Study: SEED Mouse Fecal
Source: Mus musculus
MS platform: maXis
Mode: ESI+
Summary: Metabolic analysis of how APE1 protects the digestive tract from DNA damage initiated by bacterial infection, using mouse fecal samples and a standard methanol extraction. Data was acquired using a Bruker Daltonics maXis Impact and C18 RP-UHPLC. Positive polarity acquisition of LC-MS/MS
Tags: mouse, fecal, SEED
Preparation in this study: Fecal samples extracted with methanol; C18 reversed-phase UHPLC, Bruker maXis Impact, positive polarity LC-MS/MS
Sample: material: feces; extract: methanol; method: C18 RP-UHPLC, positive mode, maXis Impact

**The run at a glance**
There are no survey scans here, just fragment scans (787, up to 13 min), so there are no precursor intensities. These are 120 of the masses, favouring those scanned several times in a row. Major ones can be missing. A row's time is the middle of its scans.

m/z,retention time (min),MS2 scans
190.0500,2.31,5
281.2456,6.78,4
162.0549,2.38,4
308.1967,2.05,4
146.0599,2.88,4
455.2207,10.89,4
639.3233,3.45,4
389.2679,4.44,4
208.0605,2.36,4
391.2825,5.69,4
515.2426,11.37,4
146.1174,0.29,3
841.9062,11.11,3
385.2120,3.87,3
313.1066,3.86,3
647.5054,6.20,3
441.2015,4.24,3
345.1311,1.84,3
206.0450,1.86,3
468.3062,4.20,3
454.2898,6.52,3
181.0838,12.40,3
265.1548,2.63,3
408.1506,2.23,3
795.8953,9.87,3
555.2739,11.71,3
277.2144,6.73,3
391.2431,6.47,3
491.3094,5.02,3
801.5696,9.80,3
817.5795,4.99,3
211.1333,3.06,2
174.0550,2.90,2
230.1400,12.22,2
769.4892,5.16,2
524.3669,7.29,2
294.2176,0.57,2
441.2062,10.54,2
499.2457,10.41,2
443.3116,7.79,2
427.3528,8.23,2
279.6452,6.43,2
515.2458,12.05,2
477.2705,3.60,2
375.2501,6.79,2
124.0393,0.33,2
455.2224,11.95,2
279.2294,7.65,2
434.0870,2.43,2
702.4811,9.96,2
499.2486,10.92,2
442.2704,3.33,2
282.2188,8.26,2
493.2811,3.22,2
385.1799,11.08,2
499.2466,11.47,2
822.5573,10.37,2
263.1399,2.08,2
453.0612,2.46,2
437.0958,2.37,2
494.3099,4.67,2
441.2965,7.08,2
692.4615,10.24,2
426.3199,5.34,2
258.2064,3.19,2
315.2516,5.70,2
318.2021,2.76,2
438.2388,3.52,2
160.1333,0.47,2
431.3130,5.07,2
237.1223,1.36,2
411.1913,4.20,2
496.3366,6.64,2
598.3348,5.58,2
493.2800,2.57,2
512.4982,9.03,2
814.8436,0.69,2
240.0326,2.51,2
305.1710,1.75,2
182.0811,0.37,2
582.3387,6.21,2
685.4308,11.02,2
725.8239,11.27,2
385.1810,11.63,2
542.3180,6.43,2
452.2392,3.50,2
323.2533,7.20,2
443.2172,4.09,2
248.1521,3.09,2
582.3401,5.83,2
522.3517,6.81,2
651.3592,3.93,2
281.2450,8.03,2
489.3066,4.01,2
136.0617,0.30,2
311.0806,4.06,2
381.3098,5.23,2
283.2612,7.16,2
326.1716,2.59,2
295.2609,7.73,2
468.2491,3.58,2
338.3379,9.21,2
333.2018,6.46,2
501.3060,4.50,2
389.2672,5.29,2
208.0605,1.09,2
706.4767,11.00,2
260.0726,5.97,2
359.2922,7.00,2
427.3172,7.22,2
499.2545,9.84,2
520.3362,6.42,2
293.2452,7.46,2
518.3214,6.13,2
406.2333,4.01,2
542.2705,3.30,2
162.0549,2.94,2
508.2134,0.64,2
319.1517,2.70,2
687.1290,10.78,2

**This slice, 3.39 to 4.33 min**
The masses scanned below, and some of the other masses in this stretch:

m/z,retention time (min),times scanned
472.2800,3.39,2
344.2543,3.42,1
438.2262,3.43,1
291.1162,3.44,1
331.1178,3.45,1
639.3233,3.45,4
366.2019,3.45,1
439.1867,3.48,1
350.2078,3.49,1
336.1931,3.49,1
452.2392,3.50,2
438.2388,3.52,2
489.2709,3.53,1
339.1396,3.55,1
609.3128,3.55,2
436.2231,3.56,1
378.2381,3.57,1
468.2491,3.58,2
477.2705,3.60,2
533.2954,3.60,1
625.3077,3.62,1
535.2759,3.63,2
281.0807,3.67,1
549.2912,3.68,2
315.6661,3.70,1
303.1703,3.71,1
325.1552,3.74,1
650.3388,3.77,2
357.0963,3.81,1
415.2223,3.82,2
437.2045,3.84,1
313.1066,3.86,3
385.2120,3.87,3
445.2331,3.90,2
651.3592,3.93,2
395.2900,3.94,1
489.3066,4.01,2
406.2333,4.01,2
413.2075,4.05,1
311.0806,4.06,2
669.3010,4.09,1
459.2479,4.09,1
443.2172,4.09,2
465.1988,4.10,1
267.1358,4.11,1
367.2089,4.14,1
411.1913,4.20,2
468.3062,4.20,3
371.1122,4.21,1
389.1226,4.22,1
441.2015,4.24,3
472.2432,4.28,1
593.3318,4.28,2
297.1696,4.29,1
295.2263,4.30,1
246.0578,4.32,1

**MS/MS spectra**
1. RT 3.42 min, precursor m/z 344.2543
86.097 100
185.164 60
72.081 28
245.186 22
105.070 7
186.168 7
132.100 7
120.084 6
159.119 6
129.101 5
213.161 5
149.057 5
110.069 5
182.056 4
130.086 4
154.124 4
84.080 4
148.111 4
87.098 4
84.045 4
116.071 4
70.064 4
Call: C17H34N3O4+; most likely C17H33N3O4 as [M+H]+. No structure assigned. Likely class: Polypeptides.
Chance of each structure for C17H33N3O4 [M+H]+: Val-Ile-Ile, CCC(C)C(NC(=O)C(NC(=O)C(N)C(C)C)C(C)CC)C(=O)O: 6%; Val-Ile-Leu, CCC(C)C(NC(=O)C(N)C(C)C)C(=O)NC(CC(C)C)C(=O)O: 4%; Val-Leu-Ile, CCC(C)C(NC(=O)C(CC(C)C)NC(=O)C(N)C(C)C)C(=O)O: 3%; something else: 87%
Peaks: 72.081: C4H10N+; 84.080: C5H10N+; 86.097: C5H12N+; 105.070: C8H9+; 110.069: C5H8N3+; 129.101: C6H13N2O+; 130.086: C6H12NO2+; 132.100: C6H14NO2+; 185.164: C10H21N2O+; 245.186: C12H25N2O3+ (C5H9NO lost)

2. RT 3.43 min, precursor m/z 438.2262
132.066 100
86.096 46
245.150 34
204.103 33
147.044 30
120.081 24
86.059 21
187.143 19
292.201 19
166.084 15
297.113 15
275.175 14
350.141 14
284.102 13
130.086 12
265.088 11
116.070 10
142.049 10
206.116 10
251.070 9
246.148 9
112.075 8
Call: Formula candidates: C26H32NO5+ 0.75. Assuming C26H32NO5+: peaks explained: 350.141 C21H20NO4+, 297.113 C18H17O4+, 275.175 C21H23+, 251.070 C16H11O3+, 246.148 C15H20NO2+, 245.150 C16H21O2+, 206.116 C12H16NO2+, 204.103 C12H14NO2+, 166.084 C9H12NO2+, 147.044 C9H7O2+, 142.049 C6H8NO3+, 132.066 C5H10NO3+, 130.086 C6H12NO2+, 120.081 C8H10N+, 116.070 C5H10NO2+, 112.075 C6H10NO+, 86.096 C5H12N+, 86.059 C4H8NO+.

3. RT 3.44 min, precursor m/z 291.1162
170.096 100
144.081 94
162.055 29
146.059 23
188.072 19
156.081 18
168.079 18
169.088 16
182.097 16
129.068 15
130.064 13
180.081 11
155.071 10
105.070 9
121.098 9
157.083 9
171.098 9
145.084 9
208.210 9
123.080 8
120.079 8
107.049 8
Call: C15H19N2O2S+; most likely C15H18N2O2S as [M+H]+. No structure assigned.
Chance of each structure for C15H18N2O2S [M+H]+: CSCCC1NC(C(=O)O)Cc2c1[nH]c1ccccc21 (in silico): 18%; something else: 82%
Peaks: 105.070: C8H9+; 107.049: C7H7O+; 120.079: C8H10N+; 121.098: C4H13N2O2+; 129.068: C10H9+; 130.064: C9H8N+; 144.081: C10H10N+; 146.059: C9H8NO+; 156.081: C11H10N+; 162.055: C9H8NO2+; 168.079: C12H10N+; 170.096: C12H12N+; 180.081: C13H10N+; 188.072: C8H14NO2S+

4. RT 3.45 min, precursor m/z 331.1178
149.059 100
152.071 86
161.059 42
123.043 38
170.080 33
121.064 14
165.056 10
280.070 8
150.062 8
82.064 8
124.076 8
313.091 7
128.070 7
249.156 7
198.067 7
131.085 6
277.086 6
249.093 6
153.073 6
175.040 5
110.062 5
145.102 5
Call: Tentative composition C18H19O6+. A better scan would help confirm this.
Peaks: 121.064: C8H9O+; 123.043: C7H7O2+; 131.085: C10H11+; 145.102: C11H13+; 149.059: C9H9O2+; 161.059: C10H9O2+; 175.040: C10H7O3+; 277.086: C18H13O3+ (3 H2O lost)

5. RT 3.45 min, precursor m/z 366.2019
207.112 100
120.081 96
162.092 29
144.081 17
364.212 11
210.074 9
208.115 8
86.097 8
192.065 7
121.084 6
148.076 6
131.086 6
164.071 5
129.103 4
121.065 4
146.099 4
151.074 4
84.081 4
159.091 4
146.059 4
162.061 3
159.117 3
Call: C18H28N3O5+; most likely C18H27N3O5 as [M+H]+. No structure assigned. Likely class: Polypeptides.
Chance of each structure for C18H27N3O5 [M+H]+: Ser-Phe-Leu, CC(C)CC(NC(=O)C(Cc1ccccc1)NC(=O)C(N)CO)C(=O)O: 23%; Ser-Phe-Ile, CCC(C)C(NC(=O)C(Cc1ccccc1)NC(=O)C(N)CO)C(=O)O: 15%; something else: 62%
Peaks: 86.097: C5H12N+; 120.081: C8H10N+; 121.065: C8H9O+; 129.103: C6H13N2O+; 131.086: C10H11+; 144.081: C10H10N+; 148.076: C9H10NO+; 151.074: C9H11O2+; 162.092: C10H12NO+; 164.071: C9H10NO2+; 192.065: C10H10NO3+; 207.112: C11H15N2O2+; 210.074: C10H12NO4+

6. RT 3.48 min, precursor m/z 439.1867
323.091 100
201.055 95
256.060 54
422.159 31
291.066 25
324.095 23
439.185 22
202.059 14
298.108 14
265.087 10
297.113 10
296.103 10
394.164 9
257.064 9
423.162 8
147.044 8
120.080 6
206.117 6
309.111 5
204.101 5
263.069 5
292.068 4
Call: C24H27N2O6+; most likely C24H26N2O6 as [M+H]+. No structure assigned.
Peaks: 120.080: C8H10N+; 147.044: C9H7O2+; 201.055: C12H9O3+; 204.101: C12H14NO2+; 206.117: C12H16NO2+; 256.060: C14H10NO4+; 263.069: C17H11O3+; 265.087: C17H13O3+; 291.066: C18H11O4+; 298.108: C17H16NO4+; 309.111: C19H17O4+; 323.091: C19H15O5+; 394.164: C23H24NO5+ (CH3NO lost); 422.159: C24H24NO6+ (NH3 lost); 439.185: C24H27N2O6+ precursor

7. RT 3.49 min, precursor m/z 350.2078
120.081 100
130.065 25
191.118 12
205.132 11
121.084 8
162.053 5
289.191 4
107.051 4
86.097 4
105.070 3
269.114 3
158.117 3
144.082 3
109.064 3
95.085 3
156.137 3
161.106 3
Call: Tentative composition C18H28N3O4+.
Peaks: 120.081: C8H10N+; 130.065: C9H8N+; 162.053: C9H8NO2+; 191.118: C11H15N2O+; 205.132: C12H17N2O+; 289.191: C17H25N2O2+ (CH3NO2 lost)

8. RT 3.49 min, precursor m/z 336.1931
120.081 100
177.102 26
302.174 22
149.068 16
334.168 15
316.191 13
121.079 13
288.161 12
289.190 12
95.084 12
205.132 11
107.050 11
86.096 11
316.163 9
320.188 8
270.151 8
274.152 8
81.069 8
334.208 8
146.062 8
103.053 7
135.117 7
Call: C17H26N3O4+; most likely C17H25N3O4 as [M+H]+. No structure assigned. A better scan would help confirm this.
Chance of each structure for C17H25N3O4 [M+H]+: Phe-Ala-Val, CC(NC(=O)C(N)Cc1ccccc1)C(=O)NC(C(=O)O)C(C)C: 11%; Leu-Gly-Phe, CC(C)CC(N)C(=O)NCC(=O)NC(Cc1ccccc1)C(=O)O: 4%; Gly-Phe-Leu, CC(C)CC(NC(=O)C(Cc1ccccc1)NC(=O)CN)C(=O)O: 3%; Phe-Gly-Ile, CCC(C)C(NC(=O)CNC(=O)C(N)Cc1ccccc1)C(=O)O: 3%; Gly-Leu-Phe, CC(C)CC(NC(=O)CN)C(=O)NC(Cc1ccccc1)C(=O)O: 3%; something else: 76%
Peaks: 81.069: C6H9+; 86.096: C5H12N+; 95.084: C7H11+; 103.053: C8H7+; 107.050: C7H7O+; 120.081: C8H10N+; 135.117: C10H15+; 177.102: C10H13N2O+; 205.132: C12H17N2O+; 274.152: C15H20N3O2+ (C2H6O2 lost)

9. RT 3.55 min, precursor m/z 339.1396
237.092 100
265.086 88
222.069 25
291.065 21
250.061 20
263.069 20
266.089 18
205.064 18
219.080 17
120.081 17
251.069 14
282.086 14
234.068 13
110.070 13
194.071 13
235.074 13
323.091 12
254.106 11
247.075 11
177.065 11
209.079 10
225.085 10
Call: No confident match or formula.

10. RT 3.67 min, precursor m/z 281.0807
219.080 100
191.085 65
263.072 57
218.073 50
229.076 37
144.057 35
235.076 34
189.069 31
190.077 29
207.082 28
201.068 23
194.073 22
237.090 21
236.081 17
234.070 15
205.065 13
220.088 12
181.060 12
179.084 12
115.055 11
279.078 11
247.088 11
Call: Composition C17H13O4+; not identified further. Likely class: Naphthalenes.
Peaks: 115.055: C9H7+; 179.084: C14H11+; 189.069: C15H9+ (C2H4O4 lost); 191.085: C15H11+ (C2H2O4 lost); 201.068: C16H9+ (CH4O4 lost); 205.065: C15H9O+ (C2H4O3 lost); 207.082: C15H11O+ (C2H2O3 lost); 219.080: C16H11O+ (CH2O3 lost); 235.076: C16H11O2+ (CH2O2 lost); 237.090: C16H13O2+ (CO2 lost); 263.072: C17H11O3+ (H2O lost)

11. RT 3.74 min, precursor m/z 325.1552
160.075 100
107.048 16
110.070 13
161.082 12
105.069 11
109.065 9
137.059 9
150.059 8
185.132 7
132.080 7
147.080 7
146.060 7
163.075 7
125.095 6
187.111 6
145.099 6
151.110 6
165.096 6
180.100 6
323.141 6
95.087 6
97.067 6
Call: Tentative composition C19H21N2O3+.
Peaks: 105.069: C8H9+; 107.048: C7H7O+; 109.065: C7H9O+; 125.095: C8H13O+; 132.080: C9H10N+; 137.059: C8H9O2+; 145.099: C11H13+; 146.060: C9H8NO+; 147.080: C10H11O+; 151.110: C10H15O+; 160.075: C10H10NO+; 163.075: C10H11O2+; 180.100: C10H14NO2+; 185.132: C14H17+; 187.111: C13H15O+

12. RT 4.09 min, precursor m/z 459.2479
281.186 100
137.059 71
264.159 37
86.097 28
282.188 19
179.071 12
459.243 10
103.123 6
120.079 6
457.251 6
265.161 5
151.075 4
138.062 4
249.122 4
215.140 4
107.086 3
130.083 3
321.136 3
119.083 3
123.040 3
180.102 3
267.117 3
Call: C25H35N2O6+; most likely C25H34N2O6 as [M+H]+. No structure assigned. Likely class: Phenols.
Chance of each structure for C25H34N2O6 [M+H]+: COc1cc(CCC(=O)NCCCCCNC(=O)CCc2ccc(O)c(OC)c2)ccc1O (in silico): 18%; COc1ccc(CCC(=O)NCCCCCNC(=O)CCc2ccc(OC)c(O)c2)cc1O (in silico): 3%; something else: 79%
Peaks: 86.097: C5H12N+; 103.123: C5H15N2+; 120.079: C8H10N+; 137.059: C8H9O2+; 151.075: C9H11O2+; 179.071: C10H11O3+; 264.159: C15H22NO3+; 459.243: C25H35N2O6+ precursor

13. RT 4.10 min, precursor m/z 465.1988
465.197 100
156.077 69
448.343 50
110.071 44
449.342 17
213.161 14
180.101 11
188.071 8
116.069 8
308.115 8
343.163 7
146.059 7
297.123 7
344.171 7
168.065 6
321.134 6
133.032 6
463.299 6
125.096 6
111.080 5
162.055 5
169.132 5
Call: Tentative composition C24H30N2NaO6+. Another ion of the same compound would help confirm this.
Peaks: 111.080: C7H11O+; 116.069: C5H10NO2+; 125.096: C8H13O+; 146.059: C9H8NO+; 156.077: C9H11NNa+; 162.055: C9H8NO2+; 168.065: C8H10NO3+; 188.071: C11H10NO2+; 465.197: C24H30N2NaO6+ precursor

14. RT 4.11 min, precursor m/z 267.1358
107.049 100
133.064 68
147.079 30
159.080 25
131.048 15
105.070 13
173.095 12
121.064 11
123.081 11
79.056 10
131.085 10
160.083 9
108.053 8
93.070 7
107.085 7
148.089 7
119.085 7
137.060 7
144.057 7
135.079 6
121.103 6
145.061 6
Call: C18H19O2+; most likely C18H18O2 as [M+H]+. No structure assigned.
Chance of each structure for C18H18O2 [M+H]+: 4b,5,6,10b,11,12-hexahydrochrysene-2,8-diol, Oc1ccc2c(c1)CCC1c3ccc(O)cc3CCC21: 8%; Oc1ccc2c(c1)CCC1(C2)Cc2ccc(O)cc2C1: 5%; Oc1ccc2c(c1)CC1(CC2)Cc2ccc(O)cc2C1: 4%; something else: 83%
Peaks: 93.070: C7H9+; 105.070: C8H9+; 107.049: C7H7O+; 107.085: C8H11+; 119.085: C9H11+; 121.064: C8H9O+; 121.103: C9H13+; 131.048: C9H7O+; 131.085: C10H11+; 133.064: C9H9O+; 135.079: C9H11O+; 137.060: C8H9O2+; 147.079: C10H11O+; 159.080: C11H11O+; 173.095: C12H13O+ (C6H6O lost)

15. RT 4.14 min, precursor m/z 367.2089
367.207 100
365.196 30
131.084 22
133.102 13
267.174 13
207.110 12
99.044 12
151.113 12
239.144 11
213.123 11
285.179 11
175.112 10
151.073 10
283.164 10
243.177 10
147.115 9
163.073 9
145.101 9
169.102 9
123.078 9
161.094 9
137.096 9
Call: Tentative composition C20H31O6+.
Peaks: 99.044: C5H7O2+; 131.084: C10H11+; 137.096: C9H13O+; 145.101: C11H13+; 147.115: C11H15+; 151.073: C9H11O2+; 151.113: C10H15O+; 161.094: C11H13O+; 163.073: C10H11O2+; 169.102: C13H13+; 175.112: C12H15O+; 239.144: C17H19O+; 267.174: C19H23O+; 367.207: C20H31O6+ precursor

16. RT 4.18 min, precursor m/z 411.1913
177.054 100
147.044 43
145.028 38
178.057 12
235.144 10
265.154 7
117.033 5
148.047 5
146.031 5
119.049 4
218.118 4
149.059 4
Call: [M+H]+ of C23H26N2O5, probably COc1cc(C=CC(=O)NCCCCNC(=O)C=Cc2ccc(O)cc2)ccc1O. Likely class: Cinnamic acids and derivatives.
Chance of each structure for C23H26N2O5 [M+H]+: COc1cc(C=CC(=O)NCCCCNC(=O)C=Cc2ccc(O)cc2)ccc1O: 73%; Coumaroyl feruloylputrescine, COc1cc(C=CC(=O)N(CCCCN)C(=O)C=Cc2ccc(O)cc2)ccc1O: 4%; something else: 23%
Peaks: 117.033: C8H5O+; 119.049: C8H7O+ (*C=Cc1ccc(O)cc1); 145.028: C9H5O2+; 147.044: C9H7O2+ coumaroyl acylium; 149.059: C9H9O2+; 177.054: C10H9O3+ feruloyl acylium; 218.118: C13H16NO2+ (*CCCCNC(=O)C=Cc1ccc(O)cc1); 235.144: C13H19N2O2+ (*NCCCCNC(=O)C=Cc1ccc(O)cc1)

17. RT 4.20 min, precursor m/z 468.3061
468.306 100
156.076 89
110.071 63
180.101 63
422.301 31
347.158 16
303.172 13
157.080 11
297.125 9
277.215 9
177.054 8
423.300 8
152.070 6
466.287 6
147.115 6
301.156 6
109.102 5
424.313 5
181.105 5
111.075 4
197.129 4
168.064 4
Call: Tentative composition C24H42N3O6+.
Peaks: 109.102: C8H13+; 110.071: C5H8N3+; 147.115: C11H15+; 152.070: C8H10NO2+; 156.076: C6H10N3O2+; 168.064: C8H10NO3+; 177.054: C10H9O3+; 180.101: C10H14NO2+; 197.129: C10H17N2O2+; 277.215: C18H29O2+; 422.301: C23H40N3O4+ (CH2O2 lost); 424.313: C23H42N3O4+ (CO2 lost); 468.306: C24H42N3O6+ precursor

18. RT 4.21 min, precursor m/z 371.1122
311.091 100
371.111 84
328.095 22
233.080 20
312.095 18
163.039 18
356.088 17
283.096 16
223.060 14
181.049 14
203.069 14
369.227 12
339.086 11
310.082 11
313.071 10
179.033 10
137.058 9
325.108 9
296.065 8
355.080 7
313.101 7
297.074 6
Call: Composition C20H19O7+; not identified further.
Peaks: 137.058: C8H9O2+; 163.039: C9H7O3+; 179.033: C9H7O4+; 181.049: C9H9O4+; 203.069: C12H11O3+; 223.060: C11H11O5+; 233.080: C13H13O4+; 283.096: C17H15O4+ (C3H4O3 lost); 297.074: C17H13O5+ (C3H6O2 lost); 311.091: C18H15O5+ (C2H4O2 lost); 313.071: C17H13O6+ (C3H6O lost); 325.108: C19H17O5+ (CH2O2 lost); 339.086: C19H15O6+ (CH4O lost); 355.080: C19H15O7+ (CH4 lost); 371.111: C20H19O7+ precursor

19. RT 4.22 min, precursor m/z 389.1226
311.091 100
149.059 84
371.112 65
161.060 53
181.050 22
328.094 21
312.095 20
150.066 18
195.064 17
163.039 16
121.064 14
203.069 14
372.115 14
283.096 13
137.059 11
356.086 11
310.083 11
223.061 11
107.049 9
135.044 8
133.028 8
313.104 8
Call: C20H21O8+; most likely C20H20O8 as [M+H]+. No structure assigned.
Peaks: 107.049: C7H7O+; 121.064: C8H9O+; 133.028: C8H5O2+; 135.044: C8H7O2+; 137.059: C8H9O2+; 149.059: C9H9O2+; 161.060: C10H9O2+; 163.039: C9H7O3+; 181.050: C9H9O4+; 195.064: C10H11O4+; 203.069: C12H11O3+; 223.061: C11H11O5+; 283.096: C17H15O4+; 311.091: C18H15O5+ (C2H6O3 lost); 313.104: C18H17O5+ (C2H4O3 lost); 371.112: C20H19O7+ (H2O lost)

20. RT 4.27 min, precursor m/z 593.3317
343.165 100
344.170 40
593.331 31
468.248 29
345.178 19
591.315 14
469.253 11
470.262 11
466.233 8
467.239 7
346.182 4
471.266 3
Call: C33H45N4O6+; most likely C33H44N4O6 as [M+H]+. No structure assigned. Likely class: Tetrapyrroles and derivatives.
Chance of each structure for C33H44N4O6 [M+H]+: CCC1=C(C)C(=O)NC1CC1=NC(=Cc2[nH]c(CC3NC(=O)C(CC)C3C)c(C)c2CCC(=O)O)C(CCC(=O)O)=C1C (in silico): 12%; CCC=C(C)C(Cc1[nH]c(C=C2N=C(CC3NC(=O)C(C)=C3CC)C(C)=C2CCC(=O)O)c(CCC(=O)O)c1C)NC=O: 4%; something else: 84%
Peaks: 467.239: C28H35O6+; 593.331: C33H45N4O6+ precursor

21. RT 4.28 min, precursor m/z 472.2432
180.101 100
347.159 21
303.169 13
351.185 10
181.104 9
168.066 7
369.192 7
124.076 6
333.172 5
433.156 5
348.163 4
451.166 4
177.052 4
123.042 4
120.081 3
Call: Formula candidates: C23H39NO7P+ 0.24.

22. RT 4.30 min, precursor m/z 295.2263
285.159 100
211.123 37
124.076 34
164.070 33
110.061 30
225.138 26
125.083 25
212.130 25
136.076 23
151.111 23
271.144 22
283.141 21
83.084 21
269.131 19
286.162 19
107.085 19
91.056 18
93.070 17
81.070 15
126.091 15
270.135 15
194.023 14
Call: Fragments with one fitting formula: 83.084 C6H11+, 81.070 C6H9+.

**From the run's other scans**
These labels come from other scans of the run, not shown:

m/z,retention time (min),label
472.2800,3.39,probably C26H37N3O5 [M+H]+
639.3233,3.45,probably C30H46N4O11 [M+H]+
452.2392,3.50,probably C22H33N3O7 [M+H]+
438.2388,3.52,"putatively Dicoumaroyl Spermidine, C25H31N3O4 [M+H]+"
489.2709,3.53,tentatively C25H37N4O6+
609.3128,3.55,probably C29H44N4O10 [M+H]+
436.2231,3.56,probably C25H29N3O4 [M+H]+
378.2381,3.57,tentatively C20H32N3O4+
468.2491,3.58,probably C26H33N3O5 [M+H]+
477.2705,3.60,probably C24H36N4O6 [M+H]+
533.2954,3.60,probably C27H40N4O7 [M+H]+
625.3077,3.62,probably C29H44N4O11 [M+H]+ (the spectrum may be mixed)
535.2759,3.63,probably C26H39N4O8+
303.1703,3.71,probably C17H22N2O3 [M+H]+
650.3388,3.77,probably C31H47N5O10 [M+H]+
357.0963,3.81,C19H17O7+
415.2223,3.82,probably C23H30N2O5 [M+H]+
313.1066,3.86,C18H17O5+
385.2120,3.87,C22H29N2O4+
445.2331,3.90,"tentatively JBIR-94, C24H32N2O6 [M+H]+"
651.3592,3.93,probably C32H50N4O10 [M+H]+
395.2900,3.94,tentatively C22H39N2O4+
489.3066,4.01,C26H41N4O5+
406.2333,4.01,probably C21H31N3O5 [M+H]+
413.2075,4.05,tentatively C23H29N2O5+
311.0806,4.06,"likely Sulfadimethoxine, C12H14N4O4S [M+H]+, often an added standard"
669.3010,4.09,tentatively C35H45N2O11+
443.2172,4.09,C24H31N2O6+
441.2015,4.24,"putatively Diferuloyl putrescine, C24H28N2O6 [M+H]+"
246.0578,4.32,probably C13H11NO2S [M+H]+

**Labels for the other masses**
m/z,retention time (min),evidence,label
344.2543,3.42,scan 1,probably C17H33N3O4 [M+H]+
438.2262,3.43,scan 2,no label
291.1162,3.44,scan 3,probably C15H18N2O2S [M+H]+
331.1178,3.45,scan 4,tentatively C18H19O6+
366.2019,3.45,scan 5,probably C18H27N3O5 [M+H]+
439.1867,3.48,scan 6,probably C24H26N2O6 [M+H]+
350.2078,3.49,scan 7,tentatively C18H28N3O4+
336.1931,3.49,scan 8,probably C17H25N3O4 [M+H]+
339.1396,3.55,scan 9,no label
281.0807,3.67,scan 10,C17H13O4+
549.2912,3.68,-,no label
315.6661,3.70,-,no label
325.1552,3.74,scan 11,tentatively C19H21N2O3+
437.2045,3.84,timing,probably [M+Na]+ of the molecule that gives 415.2223 (C23H30N2O5)
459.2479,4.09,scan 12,probably C25H34N2O6 [M+H]+
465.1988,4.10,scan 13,tentatively C24H30N2NaO6+
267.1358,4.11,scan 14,probably C18H18O2 [M+H]+
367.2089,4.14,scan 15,tentatively C20H31O6+
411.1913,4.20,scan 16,"likely COc1cc(C=CC(=O)NCCCCNC(=O)C=Cc2ccc(O)cc2)ccc1O, C23H26N2O5 [M+H]+"
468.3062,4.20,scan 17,tentatively C24H42N3O6+
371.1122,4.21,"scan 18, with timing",probably [M+H-H2O]+ of the molecule that gives 389.1226 (C20H20O8)
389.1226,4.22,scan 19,probably C20H20O8 [M+H]+
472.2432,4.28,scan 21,no label
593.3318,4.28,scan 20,probably C33H44N4O6 [M+H]+
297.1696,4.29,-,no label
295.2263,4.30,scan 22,no label

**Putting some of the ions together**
- At 3.82 min, 2 masses probably come from one molecule, C23H30N2O5: 415.2223 [M+H]+ and 437.2045 [M+Na]+.
- At 4.22 min, 2 masses probably come from one molecule, C20H20O8: 389.1226 [M+H]+ and 371.1122 [M+H-H2O]+.